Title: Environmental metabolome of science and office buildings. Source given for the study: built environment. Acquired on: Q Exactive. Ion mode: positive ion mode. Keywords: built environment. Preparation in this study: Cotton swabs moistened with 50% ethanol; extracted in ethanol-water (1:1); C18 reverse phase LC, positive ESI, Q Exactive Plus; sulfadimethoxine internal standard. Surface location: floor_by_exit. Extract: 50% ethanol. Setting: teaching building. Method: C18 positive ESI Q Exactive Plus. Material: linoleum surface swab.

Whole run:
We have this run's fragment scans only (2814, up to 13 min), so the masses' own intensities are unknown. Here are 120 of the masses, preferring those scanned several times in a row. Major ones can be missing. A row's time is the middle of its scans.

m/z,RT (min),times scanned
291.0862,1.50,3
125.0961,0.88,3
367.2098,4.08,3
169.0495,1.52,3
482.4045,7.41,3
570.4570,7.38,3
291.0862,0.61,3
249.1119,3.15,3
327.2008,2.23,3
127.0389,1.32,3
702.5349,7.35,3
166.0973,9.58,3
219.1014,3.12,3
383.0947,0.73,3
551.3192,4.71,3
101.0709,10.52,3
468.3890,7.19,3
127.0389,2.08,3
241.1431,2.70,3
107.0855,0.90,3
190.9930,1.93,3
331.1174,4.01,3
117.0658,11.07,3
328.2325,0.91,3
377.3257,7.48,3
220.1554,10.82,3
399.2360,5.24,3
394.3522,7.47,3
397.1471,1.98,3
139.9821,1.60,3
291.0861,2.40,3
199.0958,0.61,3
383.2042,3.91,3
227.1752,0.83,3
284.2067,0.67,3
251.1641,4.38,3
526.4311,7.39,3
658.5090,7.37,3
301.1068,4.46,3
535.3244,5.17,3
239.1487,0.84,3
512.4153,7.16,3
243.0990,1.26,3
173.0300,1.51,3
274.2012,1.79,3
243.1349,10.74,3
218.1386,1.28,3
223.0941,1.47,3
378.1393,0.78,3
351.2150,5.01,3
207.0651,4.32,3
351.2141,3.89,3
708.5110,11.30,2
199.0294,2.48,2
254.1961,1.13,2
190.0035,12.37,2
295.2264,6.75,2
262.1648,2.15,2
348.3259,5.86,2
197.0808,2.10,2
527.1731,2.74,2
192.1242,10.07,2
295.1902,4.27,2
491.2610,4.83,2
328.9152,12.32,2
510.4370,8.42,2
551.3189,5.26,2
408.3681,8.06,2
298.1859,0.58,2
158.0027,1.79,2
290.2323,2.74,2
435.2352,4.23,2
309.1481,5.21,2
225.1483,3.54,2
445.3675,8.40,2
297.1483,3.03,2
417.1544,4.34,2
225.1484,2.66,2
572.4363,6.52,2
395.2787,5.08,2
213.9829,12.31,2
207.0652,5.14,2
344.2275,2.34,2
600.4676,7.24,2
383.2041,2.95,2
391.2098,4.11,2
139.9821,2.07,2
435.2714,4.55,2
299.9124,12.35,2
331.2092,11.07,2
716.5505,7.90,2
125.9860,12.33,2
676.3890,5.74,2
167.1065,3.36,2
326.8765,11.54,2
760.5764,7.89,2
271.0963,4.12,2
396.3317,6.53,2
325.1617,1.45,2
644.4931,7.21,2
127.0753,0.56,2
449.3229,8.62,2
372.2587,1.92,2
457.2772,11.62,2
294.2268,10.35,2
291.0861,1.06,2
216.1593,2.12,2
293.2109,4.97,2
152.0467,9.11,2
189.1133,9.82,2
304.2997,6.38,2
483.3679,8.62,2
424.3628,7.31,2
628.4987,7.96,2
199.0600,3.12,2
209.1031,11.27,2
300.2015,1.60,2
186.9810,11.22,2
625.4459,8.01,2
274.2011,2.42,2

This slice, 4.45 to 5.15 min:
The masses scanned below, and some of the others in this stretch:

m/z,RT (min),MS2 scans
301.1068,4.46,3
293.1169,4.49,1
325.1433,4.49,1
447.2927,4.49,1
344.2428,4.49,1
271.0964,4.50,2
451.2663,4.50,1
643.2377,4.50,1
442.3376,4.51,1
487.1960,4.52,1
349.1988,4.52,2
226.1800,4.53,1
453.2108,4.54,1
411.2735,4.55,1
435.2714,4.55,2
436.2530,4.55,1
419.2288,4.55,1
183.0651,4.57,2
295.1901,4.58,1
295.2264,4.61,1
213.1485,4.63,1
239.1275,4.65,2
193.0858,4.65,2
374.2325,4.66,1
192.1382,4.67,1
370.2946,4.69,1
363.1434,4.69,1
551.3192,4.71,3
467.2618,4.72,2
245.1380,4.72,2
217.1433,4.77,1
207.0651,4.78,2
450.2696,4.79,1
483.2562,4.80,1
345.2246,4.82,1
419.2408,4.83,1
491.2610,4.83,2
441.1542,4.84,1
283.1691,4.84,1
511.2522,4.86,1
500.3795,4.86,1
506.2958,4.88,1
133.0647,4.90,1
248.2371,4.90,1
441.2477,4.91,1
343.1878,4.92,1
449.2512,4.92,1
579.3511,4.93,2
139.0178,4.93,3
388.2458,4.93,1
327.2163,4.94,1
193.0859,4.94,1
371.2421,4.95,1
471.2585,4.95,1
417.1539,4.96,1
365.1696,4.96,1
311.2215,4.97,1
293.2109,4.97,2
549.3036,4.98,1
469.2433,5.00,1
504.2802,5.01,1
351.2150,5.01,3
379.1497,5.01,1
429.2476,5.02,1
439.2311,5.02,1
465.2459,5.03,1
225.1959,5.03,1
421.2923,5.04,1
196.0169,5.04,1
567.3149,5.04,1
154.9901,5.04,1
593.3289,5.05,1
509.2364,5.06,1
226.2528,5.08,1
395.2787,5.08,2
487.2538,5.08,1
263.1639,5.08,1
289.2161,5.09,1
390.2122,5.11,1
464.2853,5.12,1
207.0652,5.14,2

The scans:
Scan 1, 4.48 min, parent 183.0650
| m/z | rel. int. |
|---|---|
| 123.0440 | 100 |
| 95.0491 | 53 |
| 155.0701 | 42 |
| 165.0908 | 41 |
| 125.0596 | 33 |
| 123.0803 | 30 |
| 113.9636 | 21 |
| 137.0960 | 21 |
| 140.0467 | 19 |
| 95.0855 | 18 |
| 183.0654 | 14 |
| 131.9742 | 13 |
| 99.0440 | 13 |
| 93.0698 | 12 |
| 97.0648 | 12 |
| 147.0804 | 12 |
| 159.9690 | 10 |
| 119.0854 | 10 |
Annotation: [M+H]+ of C9H10O4; a weak lead is Syringaldehyde, COc1cc(C=O)cc(OC)c1O or something close to it.
Peak formulas, by exact mass: 183.0654 C9H11O4+ precursor | 155.0701 C8H11O3+ (loss of CO) | 140.0467 C7H8O3+• | 125.0596 C7H9O2+ (loss of C2H2O2) | 123.0440 C7H7O2+ (loss of C2H4O2) | 99.0440 C5H7O2+ (loss of C4H4O2) | 97.0648 C6H9O+ (loss of C3H2O3) | 95.0855 C7H11+ (loss of C2O4) | 95.0491 C6H7O+ (loss of C3H4O3) | 93.0698 C7H9+ (loss of C2H2O4)
Chance of each structure for C9H10O4 [M+H]+: Syringaldehyde, COc1cc(C=O)cc(OC)c1O (0.35) | methyl 3,9-dioxatricyclo[6.1.0.02,4]non-6-ene-4-carboxylate, COC(=O)C12CC=CC3OC3C1O2 (0.05) | COC(=O)C12C=CC(C=CC1)OO2 (0.05) | something else (0.55)

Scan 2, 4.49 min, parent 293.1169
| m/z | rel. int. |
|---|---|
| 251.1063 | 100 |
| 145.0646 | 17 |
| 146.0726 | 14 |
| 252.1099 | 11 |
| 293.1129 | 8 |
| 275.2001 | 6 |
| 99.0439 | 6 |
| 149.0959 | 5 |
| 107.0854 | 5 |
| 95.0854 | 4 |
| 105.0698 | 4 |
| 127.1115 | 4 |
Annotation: The ion is C19H17O3+.
Peak formulas, by exact mass: 251.1063 C17H15O2+ (loss of C2H2O) | 146.0726 C10H10O+• | 145.0646 C10H9O+ (loss of C9H8O2) | 107.0854 C8H11+ (loss of C11H6O3) | 105.0698 C8H9+ (loss of C11H8O3) | 99.0439 C5H7O2+ (loss of C14H10O) | 95.0854 C7H11+ (loss of C12H6O3)

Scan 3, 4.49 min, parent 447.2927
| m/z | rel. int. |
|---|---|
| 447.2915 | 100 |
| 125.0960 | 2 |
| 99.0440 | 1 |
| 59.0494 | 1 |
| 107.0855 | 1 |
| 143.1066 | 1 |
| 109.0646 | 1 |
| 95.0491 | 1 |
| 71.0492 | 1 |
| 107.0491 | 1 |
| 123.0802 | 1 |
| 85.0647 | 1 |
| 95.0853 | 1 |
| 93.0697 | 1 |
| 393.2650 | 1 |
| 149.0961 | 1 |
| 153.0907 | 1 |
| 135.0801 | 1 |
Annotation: Tentatively PPG (7), CC(O)COC(C)COC(C)COC(C)COC(C)COC(C)COC(C)CO (C21H44O8, [M+Na]+). This ion alone may not settle the call.
Peak formulas, by exact mass: 447.2915 C21H44NaO8+ precursor | 153.0907 C9H13O2+ | 149.0961 C10H13O+ | 143.1066 C8H15O2+ | 135.0801 C9H11O+ | 125.0960 C8H13O+ | 123.0802 C8H11O+ | 109.0646 C7H9O+ | 107.0855 C8H11+ | 107.0491 C7H7O+ | 99.0440 C5H7O2+ | 95.0853 C7H11+ | 95.0491 C6H7O+ | 93.0697 C7H9+ | 85.0647 C5H9O+ | 71.0492 C4H7O+ | 59.0494 C3H7O+

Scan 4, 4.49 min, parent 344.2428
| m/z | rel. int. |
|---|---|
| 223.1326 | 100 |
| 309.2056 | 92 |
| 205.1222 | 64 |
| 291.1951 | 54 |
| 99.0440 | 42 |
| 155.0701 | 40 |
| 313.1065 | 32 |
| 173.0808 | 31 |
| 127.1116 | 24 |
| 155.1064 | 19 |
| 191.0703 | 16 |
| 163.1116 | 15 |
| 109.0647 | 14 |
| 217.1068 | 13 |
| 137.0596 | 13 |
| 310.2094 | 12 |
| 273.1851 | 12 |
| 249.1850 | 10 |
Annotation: Likely formula C18H30O5 ([M+NH4]+, ion C18H34NO5+).
Peak formulas, by exact mass: 309.2056 C18H29O4+ (loss of H2O + NH3) | 291.1951 C18H27O3+ (loss of 2 H2O + NH3) | 273.1851 C18H25O2+ | 249.1850 C16H25O2+ | 217.1068 C10H17O5+ (loss of C8H17N) | 173.0808 C8H13O4+ (loss of C10H21NO) | 163.1116 C11H15O+ | 155.1064 C9H15O2+ (loss of C9H19NO3) | 155.0701 C8H11O3+ (loss of C10H23NO2) | 137.0596 C8H9O2+ | 127.1116 C8H15O+ | 109.0647 C7H9O+ | 99.0440 C5H7O2+

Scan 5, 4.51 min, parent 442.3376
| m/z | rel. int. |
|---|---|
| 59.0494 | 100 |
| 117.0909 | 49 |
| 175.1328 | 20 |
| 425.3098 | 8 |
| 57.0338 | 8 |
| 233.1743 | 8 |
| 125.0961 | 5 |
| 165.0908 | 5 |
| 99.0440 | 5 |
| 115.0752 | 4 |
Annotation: Elutes with scan 3, and the two masses fit one molecule, C21H44O8, as [M+Na]+ there and [M+NH4]+ here. Likely PPG (7), CC(O)COC(C)COC(C)COC(C)COC(C)COC(C)COC(C)CO (C21H44O8, [M+NH4]+). Class: Organooxygen compounds.
Peak formulas, by exact mass: 425.3098 C21H45O8+ (loss of NH3) | 233.1743 C12H25O4+ | 175.1328 C9H19O3+ | 165.0908 C10H13O2+ | 125.0961 C8H13O+ | 117.0909 C6H13O2+ | 115.0752 C6H11O2+ | 99.0440 C5H7O2+ | 59.0494 C3H7O+ | 57.0338 C3H5O+
Chance of each structure for C21H44O8 [M+NH4]+: PPG (7), CC(O)COC(C)COC(C)COC(C)COC(C)COC(C)COC(C)CO (0.71) | CC(O)COCC(C)OCC(C)OCC(C)OCC(C)OCC(C)OCC(C)O (0.05) | something else (0.24)

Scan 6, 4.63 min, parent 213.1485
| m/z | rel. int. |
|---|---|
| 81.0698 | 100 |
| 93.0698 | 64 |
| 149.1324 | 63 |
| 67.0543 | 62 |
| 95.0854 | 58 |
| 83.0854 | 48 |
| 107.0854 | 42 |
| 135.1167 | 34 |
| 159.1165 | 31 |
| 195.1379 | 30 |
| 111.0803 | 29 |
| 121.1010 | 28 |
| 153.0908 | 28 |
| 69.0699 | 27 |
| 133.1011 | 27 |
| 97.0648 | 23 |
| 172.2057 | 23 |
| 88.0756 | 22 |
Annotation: The ion is C12H21O3+.
Peak formulas, by exact mass: 195.1379 C12H19O2+ (loss of H2O) | 159.1165 C12H15+ (loss of 3 H2O) | 153.0908 C9H13O2+ (loss of C3H8O) | 149.1324 C11H17+ (loss of CH2O2 + H2O) | 135.1167 C10H15+ (loss of C2H6O3) | 133.1011 C10H13+ | 121.1010 C9H13+ (loss of C3H8O3) | 111.0803 C7H11O+ (loss of C5H10O2) | 107.0854 C8H11+ (loss of C4H10O3) | 97.0648 C6H9O+ (loss of C6H12O2) | 95.0854 C7H11+ (loss of C5H10O3) | 93.0698 C7H9+ (loss of C5H12O3) | 83.0854 C6H11+ (loss of C6H10O3) | 81.0698 C6H9+ (loss of C6H12O3) | 69.0699 C5H9+ (loss of C7H12O3) | 67.0543 C5H7+ (loss of C7H14O3)

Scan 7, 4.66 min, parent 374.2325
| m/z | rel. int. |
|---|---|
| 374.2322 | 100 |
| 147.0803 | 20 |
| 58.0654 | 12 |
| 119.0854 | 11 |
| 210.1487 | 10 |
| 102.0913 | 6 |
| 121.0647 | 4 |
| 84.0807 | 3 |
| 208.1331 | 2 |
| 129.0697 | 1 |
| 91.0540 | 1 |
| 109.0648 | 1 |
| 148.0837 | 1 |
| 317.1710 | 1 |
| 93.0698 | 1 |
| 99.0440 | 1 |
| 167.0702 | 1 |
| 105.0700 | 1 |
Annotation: Ion formula probably C22H32NO4+.
Peak formulas, by exact mass: 374.2322 C22H32NO4+ precursor | 210.1487 C12H20NO2+ (loss of C10H12O2) | 208.1331 C12H18NO2+ (loss of C10H14O2) | 167.0702 C9H11O3+ | 147.0803 C10H11O+ | 129.0697 C10H9+ | 121.0647 C8H9O+ | 119.0854 C9H11+ | 109.0648 C7H9O+ | 105.0700 C8H9+ | 102.0913 C5H12NO+ | 99.0440 C5H7O2+ | 93.0698 C7H9+ | 91.0540 C7H7+ | 84.0807 C5H10N+ | 58.0654 C3H8N+

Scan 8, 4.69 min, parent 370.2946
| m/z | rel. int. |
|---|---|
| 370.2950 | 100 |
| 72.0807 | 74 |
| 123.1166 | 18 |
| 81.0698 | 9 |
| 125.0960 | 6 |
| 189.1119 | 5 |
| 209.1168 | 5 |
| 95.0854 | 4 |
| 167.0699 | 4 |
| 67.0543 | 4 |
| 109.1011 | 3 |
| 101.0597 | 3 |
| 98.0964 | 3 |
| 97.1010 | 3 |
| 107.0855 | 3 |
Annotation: [M+H]+ of C21H39NO4. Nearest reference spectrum Methyl 1,2,2,6,6-pentamethyl-4-piperidinyl sebacate, COC(=O)CCCCCCCCC(=O)OC1CC(C)(C)N(C)C(C)(C)C1; the fit is partial, so an isomer is as likely.
Peak formulas, by exact mass: 370.2950 C21H40NO4+ precursor | 123.1166 C9H15+ | 98.0964 C6H12N+ | 95.0854 C7H11+ | 81.0698 C6H9+ | 72.0807 C4H10N+ | 67.0543 C5H7+

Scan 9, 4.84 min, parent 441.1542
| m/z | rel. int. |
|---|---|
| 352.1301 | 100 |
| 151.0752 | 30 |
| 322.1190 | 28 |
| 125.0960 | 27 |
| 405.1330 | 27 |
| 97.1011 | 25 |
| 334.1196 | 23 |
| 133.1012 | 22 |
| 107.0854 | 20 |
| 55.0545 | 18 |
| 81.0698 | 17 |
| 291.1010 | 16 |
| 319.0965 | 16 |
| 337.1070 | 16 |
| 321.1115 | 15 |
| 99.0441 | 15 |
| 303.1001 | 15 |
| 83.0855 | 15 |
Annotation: Ion formula probably C24H25O8+.
Peak formulas, by exact mass: 405.1330 C24H21O6+ (loss of 2 H2O) | 352.1301 C21H20O5+• | 337.1070 C20H17O5+ (loss of C4H8O3) | 334.1196 C21H18O4+• | 322.1190 C20H18O4+• | 321.1115 C20H17O4+ (loss of C4H8O4) | 319.0965 C20H15O4+ (loss of C4H10O4) | 291.1010 C19H15O3+ (loss of C5H10O5) | 151.0752 C9H11O2+ | 133.1012 C10H13+ | 125.0960 C8H13O+ | 107.0854 C8H11+ | 99.0441 C5H7O2+ | 97.1011 C7H13+ | 83.0855 C6H11+ | 81.0698 C6H9+ | 55.0545 C4H7+

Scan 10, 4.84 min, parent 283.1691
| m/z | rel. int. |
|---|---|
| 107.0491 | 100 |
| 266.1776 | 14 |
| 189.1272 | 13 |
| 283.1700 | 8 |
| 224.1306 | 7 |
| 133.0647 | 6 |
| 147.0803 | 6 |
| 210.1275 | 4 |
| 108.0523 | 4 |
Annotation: The ion is C19H23O2+.
Peak formulas, by exact mass: 283.1700 C19H23O2+ precursor | 189.1272 C13H17O+ (loss of C6H6O) | 147.0803 C10H11O+ (loss of C9H12O) | 133.0647 C9H9O+ (loss of C10H14O) | 107.0491 C7H7O+ (loss of C12H16O)

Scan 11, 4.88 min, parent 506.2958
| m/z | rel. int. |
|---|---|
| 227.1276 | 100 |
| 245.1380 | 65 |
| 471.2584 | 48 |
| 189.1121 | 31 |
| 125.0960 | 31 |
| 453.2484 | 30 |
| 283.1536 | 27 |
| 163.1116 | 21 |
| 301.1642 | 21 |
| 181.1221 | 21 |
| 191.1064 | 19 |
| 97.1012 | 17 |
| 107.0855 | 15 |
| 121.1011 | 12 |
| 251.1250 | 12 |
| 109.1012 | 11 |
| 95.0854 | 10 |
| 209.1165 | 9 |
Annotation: Ion formula probably C24H44NO10+.
Peak formulas, by exact mass: 471.2584 C24H39O9+ (loss of H2O + NH3) | 453.2484 C24H37O8+ (loss of 2 H2O + NH3) | 301.1642 C15H25O6+ | 283.1536 C15H23O5+ | 245.1380 C12H21O5+ | 227.1276 C12H19O4+ | 209.1165 C12H17O3+ | 191.1064 C12H15O2+ | 189.1121 C9H17O4+ | 181.1221 C11H17O2+ | 163.1116 C11H15O+ | 125.0960 C8H13O+ | 121.1011 C9H13+ | 109.1012 C8H13+ | 107.0855 C8H11+ | 97.1012 C7H13+ | 95.0854 C7H11+

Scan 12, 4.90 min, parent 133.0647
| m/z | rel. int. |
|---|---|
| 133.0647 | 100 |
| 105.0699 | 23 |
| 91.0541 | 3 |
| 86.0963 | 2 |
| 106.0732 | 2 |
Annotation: The ion is C9H9O+.
Peak formulas, by exact mass: 133.0647 C9H9O+ precursor | 105.0699 C8H9+ (loss of CO) | 91.0541 C7H7+ (loss of C2H2O)

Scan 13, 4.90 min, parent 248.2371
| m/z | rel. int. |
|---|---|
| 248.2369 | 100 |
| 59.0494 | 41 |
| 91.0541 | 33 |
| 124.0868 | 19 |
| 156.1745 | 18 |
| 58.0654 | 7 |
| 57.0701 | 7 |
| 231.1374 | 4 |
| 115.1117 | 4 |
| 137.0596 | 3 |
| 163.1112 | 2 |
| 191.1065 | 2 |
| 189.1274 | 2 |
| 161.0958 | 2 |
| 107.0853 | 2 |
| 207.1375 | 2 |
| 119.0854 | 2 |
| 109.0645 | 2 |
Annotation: The ion is C17H30N+. Class: Benzene and substituted derivatives.
Peak formulas, by exact mass: 248.2369 C17H30N+ precursor | 156.1745 C10H22N+ (loss of C7H8) | 119.0854 C9H11+ (loss of C8H19N) | 107.0853 C8H11+ (loss of C9H19N) | 91.0541 C7H7+ (loss of C10H23N) | 58.0654 C3H8N+ (loss of C14H22) | 57.0701 C4H9+ (loss of C13H21N)

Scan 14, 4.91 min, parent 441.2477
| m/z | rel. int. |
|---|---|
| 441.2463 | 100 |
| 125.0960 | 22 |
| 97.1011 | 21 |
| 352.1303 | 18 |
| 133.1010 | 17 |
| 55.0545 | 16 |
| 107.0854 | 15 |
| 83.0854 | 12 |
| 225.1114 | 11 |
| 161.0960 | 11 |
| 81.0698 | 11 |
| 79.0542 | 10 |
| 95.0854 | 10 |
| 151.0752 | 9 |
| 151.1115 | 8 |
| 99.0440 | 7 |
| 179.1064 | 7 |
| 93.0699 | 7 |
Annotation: Low-mass fragments fit 151.1115 C10H15O+, 133.1010 C10H13+, 125.0960 C8H13O+, 107.0854 C8H11+, 99.0440 C5H7O2+, 97.1011 C7H13+, 95.0854 C7H11+, 93.0699 C7H9+, 83.0854 C6H11+, 81.0698 C6H9+, 79.0542 C6H7+, 55.0545 C4H7+.

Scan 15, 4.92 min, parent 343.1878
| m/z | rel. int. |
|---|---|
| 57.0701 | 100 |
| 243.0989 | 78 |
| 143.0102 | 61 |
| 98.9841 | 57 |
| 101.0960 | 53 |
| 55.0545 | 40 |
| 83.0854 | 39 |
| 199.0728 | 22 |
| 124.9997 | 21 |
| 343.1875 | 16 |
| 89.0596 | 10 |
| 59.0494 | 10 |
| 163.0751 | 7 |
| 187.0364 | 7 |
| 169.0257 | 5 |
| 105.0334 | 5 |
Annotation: Likely formula C14H31O7P ([M+H]+, ion C14H32O7P+). Class: Organic phosphoric acids and derivatives.
Peak formulas, by exact mass: 343.1875 C14H32O7P+ precursor | 243.0989 C8H20O6P+ (loss of C6H12O) | 199.0728 C6H16O5P+ (loss of C8H16O2) | 187.0364 C4H12O6P+ (loss of C10H20O) | 169.0257 C4H10O5P+ (loss of C10H22O2) | 163.0751 C10H11O2+ | 143.0102 C2H8O5P+ | 124.9997 C2H6O4P+ | 105.0334 C7H5O+ | 101.0960 C6H13O+ | 98.9841 H4O4P+ | 89.0596 C4H9O2+ | 83.0854 C6H11+ | 59.0494 C3H7O+ | 57.0701 C4H9+ | 55.0545 C4H7+

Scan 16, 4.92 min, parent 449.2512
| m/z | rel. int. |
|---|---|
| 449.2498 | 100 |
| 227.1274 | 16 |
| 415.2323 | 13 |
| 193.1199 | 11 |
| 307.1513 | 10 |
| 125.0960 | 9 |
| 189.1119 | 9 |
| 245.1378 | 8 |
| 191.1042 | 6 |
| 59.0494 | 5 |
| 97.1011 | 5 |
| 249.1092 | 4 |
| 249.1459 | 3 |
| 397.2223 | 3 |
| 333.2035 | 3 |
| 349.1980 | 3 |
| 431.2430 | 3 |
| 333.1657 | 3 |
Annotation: Likely formula C23H38O7 ([M+Na]+, ion C23H38NaO7+).
Peak formulas, by exact mass: 449.2498 C23H38NaO7+ precursor | 397.2223 C21H33O7+ (loss of C2H5Na) | 349.1980 C18H30NaO5+ (loss of C5H8O2) | 333.2035 C18H30NaO4+ (loss of C5H8O3) | 307.1513 C15H24NaO5+ (loss of C8H14O2) | 249.1459 C13H22NaO3+ | 249.1092 C12H18NaO4+ | 245.1378 C12H21O5+ | 227.1274 C12H19O4+ | 193.1199 C10H18NaO2+ | 191.1042 C10H16NaO2+ | 189.1119 C9H17O4+ | 125.0960 C8H13O+ | 97.1011 C7H13+ | 59.0494 C3H7O+

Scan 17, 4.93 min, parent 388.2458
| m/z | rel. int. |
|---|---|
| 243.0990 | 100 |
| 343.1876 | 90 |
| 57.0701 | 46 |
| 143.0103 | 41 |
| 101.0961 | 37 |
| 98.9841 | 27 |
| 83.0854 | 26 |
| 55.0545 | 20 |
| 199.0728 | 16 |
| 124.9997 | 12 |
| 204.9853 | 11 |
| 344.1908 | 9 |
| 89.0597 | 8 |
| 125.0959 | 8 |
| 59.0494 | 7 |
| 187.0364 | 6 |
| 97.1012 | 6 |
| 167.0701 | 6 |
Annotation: Likely formula C16H35O7P ([M+NH4]+, ion C16H39NO7P+).
Peak formulas, by exact mass: 343.1876 C14H32O7P+ (loss of C2H7N) | 243.0990 C8H20O6P+ (loss of C8H19NO) | 199.0728 C6H16O5P+ (loss of C10H23NO2) | 187.0364 C4H12O6P+ | 167.0701 C9H11O3+ | 143.0103 C2H8O5P+ | 125.0959 C8H13O+ | 124.9997 C2H6O4P+ | 101.0961 C6H13O+ | 98.9841 H4O4P+ | 97.1012 C7H13+ | 89.0597 C4H9O2+ | 83.0854 C6H11+ | 59.0494 C3H7O+ | 57.0701 C4H9+ | 55.0545 C4H7+

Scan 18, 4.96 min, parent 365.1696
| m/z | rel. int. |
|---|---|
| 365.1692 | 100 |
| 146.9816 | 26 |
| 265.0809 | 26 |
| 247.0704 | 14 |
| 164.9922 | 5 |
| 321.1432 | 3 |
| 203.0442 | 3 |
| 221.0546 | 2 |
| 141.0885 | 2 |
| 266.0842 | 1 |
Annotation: Elutes with scan 15, and the two masses fit one molecule, C14H31O7P, as [M+H]+ there and [M+Na]+ here. Likely bis(2-butoxyethyl) 2-hydroxyethyl phosphate, CCCCOCCOP(=O)(OCCO)OCCOCCCC (C14H31O7P, [M+Na]+). Class: Organic phosphoric acids and derivatives.
Peak formulas, by exact mass: 365.1692 C14H31NaO7P+ precursor | 321.1432 C12H27NaO6P+ (loss of C2H4O) | 265.0809 C8H19NaO6P+ (loss of C6H12O) | 247.0704 C8H17NaO5P+ (loss of C6H14O2) | 221.0546 C6H15NaO5P+ (loss of C8H16O2) | 203.0442 C6H13NaO4P+ (loss of C8H18O3) | 164.9922 C2H7NaO5P+ | 146.9816 C2H5NaO4P+ | 141.0885 C6H14NaO2+
Chance of each structure for C14H31O7P [M+Na]+: bis(2-butoxyethyl) 2-hydroxyethyl phosphate, CCCCOCCOP(=O)(OCCO)OCCOCCCC (0.74) | something else (0.26)

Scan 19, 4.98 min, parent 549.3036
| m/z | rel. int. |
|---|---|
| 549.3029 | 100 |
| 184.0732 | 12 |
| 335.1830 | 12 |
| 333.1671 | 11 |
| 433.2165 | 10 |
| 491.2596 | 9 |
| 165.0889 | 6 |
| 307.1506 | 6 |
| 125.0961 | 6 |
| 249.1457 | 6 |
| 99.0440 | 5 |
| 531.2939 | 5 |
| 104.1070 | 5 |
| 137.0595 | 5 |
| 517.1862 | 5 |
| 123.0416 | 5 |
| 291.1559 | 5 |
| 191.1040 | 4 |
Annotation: Precursor loses H2O to 531.2939. Low-mass fragments fit 125.0961 C8H13O+, 104.1070 C5H14NO+, 99.0440 C5H7O2+. Often a marker: 104.1070 (choline); isomers are possible.

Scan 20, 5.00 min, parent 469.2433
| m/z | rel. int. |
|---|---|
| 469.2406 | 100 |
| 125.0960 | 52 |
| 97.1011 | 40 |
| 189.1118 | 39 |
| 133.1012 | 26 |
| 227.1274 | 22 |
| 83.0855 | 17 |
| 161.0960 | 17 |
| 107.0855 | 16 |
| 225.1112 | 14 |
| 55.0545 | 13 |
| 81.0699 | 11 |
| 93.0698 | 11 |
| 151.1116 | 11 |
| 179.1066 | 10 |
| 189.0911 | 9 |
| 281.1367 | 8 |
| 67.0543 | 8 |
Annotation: Ion formula probably C24H37O9+.
Peak formulas, by exact mass: 469.2406 C24H37O9+ precursor | 227.1274 C12H19O4+ | 225.1112 C12H17O4+ | 189.1118 C9H17O4+ | 189.0911 C12H13O2+ | 179.1066 C11H15O2+ | 161.0960 C11H13O+ | 151.1116 C10H15O+ | 133.1012 C10H13+ | 125.0960 C8H13O+ | 107.0855 C8H11+ | 97.1011 C7H13+ | 93.0698 C7H9+ | 83.0855 C6H11+ | 81.0699 C6H9+ | 67.0543 C5H7+ | 55.0545 C4H7+

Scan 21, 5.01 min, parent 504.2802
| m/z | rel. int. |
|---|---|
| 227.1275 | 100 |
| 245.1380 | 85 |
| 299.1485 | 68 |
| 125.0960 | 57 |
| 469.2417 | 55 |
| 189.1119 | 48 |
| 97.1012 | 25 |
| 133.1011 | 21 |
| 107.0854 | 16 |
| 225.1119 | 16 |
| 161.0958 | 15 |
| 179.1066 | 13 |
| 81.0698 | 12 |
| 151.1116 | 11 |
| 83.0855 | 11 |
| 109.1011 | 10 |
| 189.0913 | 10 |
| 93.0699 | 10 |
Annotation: Ion formula probably C24H42NO10+.
Peak formulas, by exact mass: 469.2417 C24H37O9+ (loss of H2O + NH3) | 299.1485 C15H23O6+ | 245.1380 C12H21O5+ | 227.1275 C12H19O4+ | 225.1119 C12H17O4+ | 189.1119 C9H17O4+ | 189.0913 C12H13O2+ | 179.1066 C11H15O2+ | 161.0958 C11H13O+ | 151.1116 C10H15O+ | 133.1011 C10H13+ | 125.0960 C8H13O+ | 109.1011 C8H13+ | 107.0854 C8H11+ | 97.1012 C7H13+ | 93.0699 C7H9+ | 83.0855 C6H11+ | 81.0698 C6H9+

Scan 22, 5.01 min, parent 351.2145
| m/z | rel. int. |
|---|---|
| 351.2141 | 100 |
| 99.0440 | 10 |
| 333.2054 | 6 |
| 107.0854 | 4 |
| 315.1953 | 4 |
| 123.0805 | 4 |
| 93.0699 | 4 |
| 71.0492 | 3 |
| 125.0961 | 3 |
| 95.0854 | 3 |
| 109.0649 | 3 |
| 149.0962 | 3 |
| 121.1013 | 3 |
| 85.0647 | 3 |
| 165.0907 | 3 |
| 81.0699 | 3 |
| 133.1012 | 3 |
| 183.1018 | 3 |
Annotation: Low-mass fragments fit 149.0962 C10H13O+, 133.1012 C10H13+, 125.0961 C8H13O+, 123.0805 C8H11O+, 121.1013 C9H13+, 109.0649 C7H9O+, 107.0854 C8H11+, 99.0440 C5H7O2+, 95.0854 C7H11+, 93.0699 C7H9+, 85.0647 C5H9O+, 81.0699 C6H9+, 71.0492 C4H7O+.

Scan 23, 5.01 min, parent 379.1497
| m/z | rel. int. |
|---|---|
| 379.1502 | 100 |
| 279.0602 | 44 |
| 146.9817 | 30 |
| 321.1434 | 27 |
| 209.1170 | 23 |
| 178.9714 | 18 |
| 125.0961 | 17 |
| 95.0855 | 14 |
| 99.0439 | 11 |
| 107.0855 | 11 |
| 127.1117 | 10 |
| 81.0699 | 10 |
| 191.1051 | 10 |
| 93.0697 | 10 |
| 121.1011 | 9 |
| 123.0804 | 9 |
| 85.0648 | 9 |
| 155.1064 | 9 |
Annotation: Likely formula C14H29O8P ([M+Na]+, ion C14H29NaO8P+). This scan alone may not settle the call.
Peak formulas, by exact mass: 379.1502 C14H29NaO8P+ precursor | 321.1434 C12H27NaO6P+ (loss of C2H2O2) | 279.0602 C8H17NaO7P+ (loss of C6H12O) | 209.1170 C12H17O3+ | 178.9714 C2H5NaO6P+ | 155.1064 C9H15O2+ | 146.9817 C2H5NaO4P+ | 127.1117 C8H15O+ | 125.0961 C8H13O+ | 123.0804 C8H11O+ | 121.1011 C9H13+ | 107.0855 C8H11+ | 99.0439 C5H7O2+ | 95.0855 C7H11+ | 93.0697 C7H9+ | 85.0648 C5H9O+ | 81.0699 C6H9+
Chance of each structure for C14H29O8P [M+Na]+: CCCCOCCOP(=O)(OCCOCCCC)OCC(=O)O (in silico) (0.11) | something else (0.89)

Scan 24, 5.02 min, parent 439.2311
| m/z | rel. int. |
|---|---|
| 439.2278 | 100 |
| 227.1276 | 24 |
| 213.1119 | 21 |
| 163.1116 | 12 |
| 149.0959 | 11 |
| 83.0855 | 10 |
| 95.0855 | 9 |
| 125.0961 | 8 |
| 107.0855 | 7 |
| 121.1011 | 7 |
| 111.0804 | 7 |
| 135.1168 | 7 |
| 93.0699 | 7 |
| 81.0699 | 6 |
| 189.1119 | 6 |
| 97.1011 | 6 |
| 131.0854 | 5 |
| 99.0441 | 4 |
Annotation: Likely formula C21H36O8 ([M+Na]+, ion C21H36NaO8+). This scan alone may not settle the call.
Peak formulas, by exact mass: 439.2278 C21H36NaO8+ precursor | 227.1276 C12H19O4+ | 213.1119 C11H17O4+ | 189.1119 C9H17O4+ | 163.1116 C11H15O+ | 149.0959 C10H13O+ | 135.1168 C10H15+ | 131.0854 C10H11+ | 125.0961 C8H13O+ | 121.1011 C9H13+ | 111.0804 C7H11O+ | 107.0855 C8H11+ | 99.0441 C5H7O2+ | 97.1011 C7H13+ | 95.0855 C7H11+ | 93.0699 C7H9+ | 83.0855 C6H11+ | 81.0699 C6H9+

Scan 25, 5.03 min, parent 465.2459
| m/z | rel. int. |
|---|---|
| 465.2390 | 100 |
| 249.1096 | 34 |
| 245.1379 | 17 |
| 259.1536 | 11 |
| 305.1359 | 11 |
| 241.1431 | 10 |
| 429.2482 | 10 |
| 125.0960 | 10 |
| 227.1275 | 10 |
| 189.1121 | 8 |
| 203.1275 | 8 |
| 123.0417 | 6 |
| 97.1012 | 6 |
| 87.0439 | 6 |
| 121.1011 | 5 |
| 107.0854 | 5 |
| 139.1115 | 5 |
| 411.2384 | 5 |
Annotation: Low-mass fragments fit 139.1115 C9H15O+, 125.0960 C8H13O+, 121.1011 C9H13+, 107.0854 C8H11+, 97.1012 C7H13+, 87.0439 C4H7O2+. Tentative formulas, best first: C23H38NaO8+ 0.12.

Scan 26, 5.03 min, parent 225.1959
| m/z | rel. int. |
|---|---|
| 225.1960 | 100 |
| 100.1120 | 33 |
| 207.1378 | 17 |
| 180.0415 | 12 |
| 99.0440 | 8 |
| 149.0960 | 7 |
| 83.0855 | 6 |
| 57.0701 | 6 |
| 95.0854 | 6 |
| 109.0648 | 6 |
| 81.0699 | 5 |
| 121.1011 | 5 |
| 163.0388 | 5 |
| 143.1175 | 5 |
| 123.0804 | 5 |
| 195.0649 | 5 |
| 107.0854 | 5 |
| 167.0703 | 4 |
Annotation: Tentatively Dicyclohexylurea, O=C(NC1CCCCC1)NC1CCCCC1 (C13H24N2O, [M+H]+).
Peak formulas, by exact mass: 225.1960 C13H25N2O+ precursor | 143.1175 C7H15N2O+ (loss of C6H10) | 123.0804 C8H11O+ (loss of C5H14N2) | 121.1011 C9H13+ (loss of C4H12N2O) | 109.0648 C7H9O+ (loss of C6H16N2) | 107.0854 C8H11+ (loss of C5H14N2O) | 100.1120 C6H14N+ (loss of C7H11NO) | 95.0854 C7H11+ (loss of C6H14N2O) | 83.0855 C6H11+ (loss of C7H14N2O) | 81.0699 C6H9+ (loss of C7H16N2O) | 57.0701 C4H9+ (loss of C9H16N2O)
Chance of each structure for C13H24N2O [M+H]+: Dicyclohexylurea, O=C(NC1CCCCC1)NC1CCCCC1 (0.65) | something else (0.35)

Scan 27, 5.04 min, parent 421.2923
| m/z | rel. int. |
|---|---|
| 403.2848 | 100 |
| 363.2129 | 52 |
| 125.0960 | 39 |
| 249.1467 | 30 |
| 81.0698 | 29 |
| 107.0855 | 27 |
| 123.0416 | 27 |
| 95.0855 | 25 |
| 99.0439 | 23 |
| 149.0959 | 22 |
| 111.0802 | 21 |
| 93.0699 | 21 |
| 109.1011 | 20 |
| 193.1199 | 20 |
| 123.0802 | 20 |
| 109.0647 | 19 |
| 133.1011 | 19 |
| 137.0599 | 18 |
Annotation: Low-mass fragments fit 149.0959 C10H13O+, 137.0599 C8H9O2+, 133.1011 C10H13+, 125.0960 C8H13O+, 123.0802 C8H11O+, 111.0802 C7H11O+, 109.1011 C8H13+, 109.0647 C7H9O+, 107.0855 C8H11+, 99.0439 C5H7O2+, 95.0855 C7H11+, 93.0699 C7H9+, 81.0698 C6H9+.

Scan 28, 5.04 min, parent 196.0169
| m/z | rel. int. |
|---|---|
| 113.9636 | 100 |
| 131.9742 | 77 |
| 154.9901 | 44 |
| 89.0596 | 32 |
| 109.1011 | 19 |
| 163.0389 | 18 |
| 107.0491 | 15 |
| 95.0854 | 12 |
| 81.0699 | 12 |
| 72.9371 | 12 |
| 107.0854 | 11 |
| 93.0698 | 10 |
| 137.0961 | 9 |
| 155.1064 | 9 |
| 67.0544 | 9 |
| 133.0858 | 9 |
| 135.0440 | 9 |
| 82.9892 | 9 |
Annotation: Likely iron adduct ion: FeC6H10N3O+.

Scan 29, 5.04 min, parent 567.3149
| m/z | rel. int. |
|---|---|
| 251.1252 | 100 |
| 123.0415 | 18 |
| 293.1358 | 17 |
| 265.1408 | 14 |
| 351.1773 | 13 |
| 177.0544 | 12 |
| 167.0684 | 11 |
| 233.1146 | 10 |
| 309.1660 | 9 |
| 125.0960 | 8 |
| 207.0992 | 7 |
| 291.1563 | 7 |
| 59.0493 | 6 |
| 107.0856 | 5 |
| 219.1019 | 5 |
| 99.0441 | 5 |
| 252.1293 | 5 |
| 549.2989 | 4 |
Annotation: Low-mass fragments fit 125.0960 C8H13O+, 107.0856 C8H11+, 59.0493 C3H7O+.

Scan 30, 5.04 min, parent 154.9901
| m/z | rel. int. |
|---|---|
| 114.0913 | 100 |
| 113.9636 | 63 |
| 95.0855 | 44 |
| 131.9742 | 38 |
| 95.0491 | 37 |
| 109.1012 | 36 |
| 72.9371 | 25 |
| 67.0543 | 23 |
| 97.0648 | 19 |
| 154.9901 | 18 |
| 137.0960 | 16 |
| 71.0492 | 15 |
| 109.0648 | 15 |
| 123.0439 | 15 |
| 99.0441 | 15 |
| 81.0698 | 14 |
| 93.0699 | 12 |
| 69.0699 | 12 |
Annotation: Likely iron adduct ion: FeC4H7N2O+. This scan alone may not settle the call.

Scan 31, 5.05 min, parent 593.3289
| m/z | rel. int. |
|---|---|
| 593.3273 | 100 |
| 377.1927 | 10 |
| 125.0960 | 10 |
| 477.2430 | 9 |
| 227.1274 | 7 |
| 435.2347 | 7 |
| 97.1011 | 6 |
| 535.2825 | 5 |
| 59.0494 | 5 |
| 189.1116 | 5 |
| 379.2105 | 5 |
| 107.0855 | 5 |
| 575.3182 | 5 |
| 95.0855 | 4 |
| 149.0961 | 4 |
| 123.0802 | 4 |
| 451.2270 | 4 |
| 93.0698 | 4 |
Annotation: Ion formula probably C30H50NaO10+.
Peak formulas, by exact mass: 593.3273 C30H50NaO10+ precursor | 575.3182 C30H48NaO9+ (loss of H2O) | 435.2347 C22H36NaO7+ (loss of C8H14O3) | 379.2105 C21H31O6+ | 377.1927 C19H30NaO6+ | 227.1274 C12H19O4+ | 189.1116 C9H17O4+ | 149.0961 C10H13O+ | 125.0960 C8H13O+ | 123.0802 C8H11O+ | 107.0855 C8H11+ | 97.1011 C7H13+ | 95.0855 C7H11+ | 93.0698 C7H9+ | 59.0494 C3H7O+

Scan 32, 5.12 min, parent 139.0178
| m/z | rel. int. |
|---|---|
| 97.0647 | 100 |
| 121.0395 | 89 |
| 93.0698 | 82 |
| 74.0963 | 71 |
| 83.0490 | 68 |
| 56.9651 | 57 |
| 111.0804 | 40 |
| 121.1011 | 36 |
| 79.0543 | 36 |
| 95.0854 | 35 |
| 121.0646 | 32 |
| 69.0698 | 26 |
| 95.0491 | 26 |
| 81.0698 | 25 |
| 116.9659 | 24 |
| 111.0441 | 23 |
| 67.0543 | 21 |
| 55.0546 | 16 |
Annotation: Low-mass fragments fit 55.0546 C4H7+.

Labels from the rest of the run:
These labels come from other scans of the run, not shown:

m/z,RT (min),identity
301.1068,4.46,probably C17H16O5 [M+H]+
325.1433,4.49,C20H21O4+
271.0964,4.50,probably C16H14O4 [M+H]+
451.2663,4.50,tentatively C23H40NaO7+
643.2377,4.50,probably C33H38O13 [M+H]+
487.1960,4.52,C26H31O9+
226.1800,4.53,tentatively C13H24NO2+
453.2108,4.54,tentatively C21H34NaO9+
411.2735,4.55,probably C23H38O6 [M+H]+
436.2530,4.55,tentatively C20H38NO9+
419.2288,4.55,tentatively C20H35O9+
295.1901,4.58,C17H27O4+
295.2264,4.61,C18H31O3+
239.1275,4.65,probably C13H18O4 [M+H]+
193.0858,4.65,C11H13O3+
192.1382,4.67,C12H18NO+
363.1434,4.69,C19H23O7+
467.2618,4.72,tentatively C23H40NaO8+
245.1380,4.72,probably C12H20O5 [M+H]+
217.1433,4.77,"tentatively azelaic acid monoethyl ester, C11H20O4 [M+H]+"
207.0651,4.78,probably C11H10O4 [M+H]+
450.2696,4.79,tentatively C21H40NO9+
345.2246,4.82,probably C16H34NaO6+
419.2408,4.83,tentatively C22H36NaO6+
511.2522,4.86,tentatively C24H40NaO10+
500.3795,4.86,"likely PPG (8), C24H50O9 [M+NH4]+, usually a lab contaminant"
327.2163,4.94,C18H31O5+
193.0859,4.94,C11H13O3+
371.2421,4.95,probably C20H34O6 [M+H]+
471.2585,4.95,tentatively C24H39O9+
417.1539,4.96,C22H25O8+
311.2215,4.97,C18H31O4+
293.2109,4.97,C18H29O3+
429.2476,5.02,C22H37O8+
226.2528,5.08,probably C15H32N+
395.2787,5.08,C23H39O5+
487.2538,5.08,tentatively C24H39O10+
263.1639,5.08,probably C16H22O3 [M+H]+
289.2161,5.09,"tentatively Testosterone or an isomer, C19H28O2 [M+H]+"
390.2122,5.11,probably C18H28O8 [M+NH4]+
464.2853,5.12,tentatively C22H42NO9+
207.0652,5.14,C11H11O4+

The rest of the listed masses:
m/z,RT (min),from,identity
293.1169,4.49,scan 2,C19H17O3+
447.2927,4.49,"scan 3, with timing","probably [M+Na]+ of the molecule that gives 442.3376 (likely PPG (7)), usually a lab contaminant"
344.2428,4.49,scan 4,probably C18H30O5 [M+NH4]+
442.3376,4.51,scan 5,"likely PPG (7), C21H44O8 [M+NH4]+, usually a lab contaminant"
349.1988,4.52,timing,probably [M+Na]+ of the molecule that gives 344.2428 (C18H30O5)
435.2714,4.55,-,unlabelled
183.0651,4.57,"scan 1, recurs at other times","tentatively Syringaldehyde or an isomer, C9H10O4 [M+H]+ (perhaps background, or a peak's tail)"
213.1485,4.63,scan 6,C12H21O3+
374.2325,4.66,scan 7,tentatively C22H32NO4+
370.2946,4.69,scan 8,"tentatively Methyl 1,2,2,6,6-pentamethyl-4-piperidinyl sebacate or an isomer, C21H39NO4 [M+H]+, usually a lab contaminant"
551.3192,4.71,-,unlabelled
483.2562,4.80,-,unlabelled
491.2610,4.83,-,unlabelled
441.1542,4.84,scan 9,tentatively C24H25O8+
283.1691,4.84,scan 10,C19H23O2+
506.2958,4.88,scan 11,tentatively C24H44NO10+
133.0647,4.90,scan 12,C9H9O+
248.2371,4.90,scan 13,C17H30N+
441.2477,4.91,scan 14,unlabelled
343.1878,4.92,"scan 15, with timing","probably [M+H]+ of the molecule that gives 365.1696 (likely bis(2-butoxyethyl) 2-hydroxyethyl phosphate), usually a lab contaminant"
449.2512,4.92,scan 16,probably C23H38O7 [M+Na]+
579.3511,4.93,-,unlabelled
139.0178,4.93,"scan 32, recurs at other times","unlabelled (perhaps background, or a peak's tail)"
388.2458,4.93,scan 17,probably C16H35O7P [M+NH4]+
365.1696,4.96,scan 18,"likely bis(2-butoxyethyl) 2-hydroxyethyl phosphate, C14H31O7P [M+Na]+, usually a lab contaminant"
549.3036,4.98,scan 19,unlabelled
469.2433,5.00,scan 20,tentatively C24H37O9+
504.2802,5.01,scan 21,tentatively C24H42NO10+
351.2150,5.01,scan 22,unlabelled
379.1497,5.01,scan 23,probably C14H29O8P [M+Na]+
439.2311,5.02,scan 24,probably C21H36O8 [M+Na]+
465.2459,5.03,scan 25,unlabelled
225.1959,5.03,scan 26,"tentatively Dicyclohexylurea, C13H24N2O [M+H]+, usually a lab contaminant"
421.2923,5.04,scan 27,unlabelled
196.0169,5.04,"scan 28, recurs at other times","probably an iron adduct ion (perhaps background, or a peak's tail)"
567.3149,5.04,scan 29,unlabelled
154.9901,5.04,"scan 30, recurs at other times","probably an iron adduct ion (perhaps background, or a peak's tail)"
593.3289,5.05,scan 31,tentatively C30H50NaO10+
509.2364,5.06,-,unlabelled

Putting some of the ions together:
- At 4.49 min, 2 masses probably come from one molecule, C18H30O5: 344.2428 [M+NH4]+ and 349.1988 [M+Na]+.
- At 4.51 min, 2 masses probably come from one molecule, likely PPG (7) (C21H44O8), usually a lab contaminant: 442.3376 [M+NH4]+ and 447.2927 [M+Na]+.
- At 4.96 min, 2 masses probably come from one molecule, likely bis(2-butoxyethyl) 2-hydroxyethyl phosphate (C14H31O7P), usually a lab contaminant: 365.1696 [M+Na]+ and 343.1878 [M+H]+.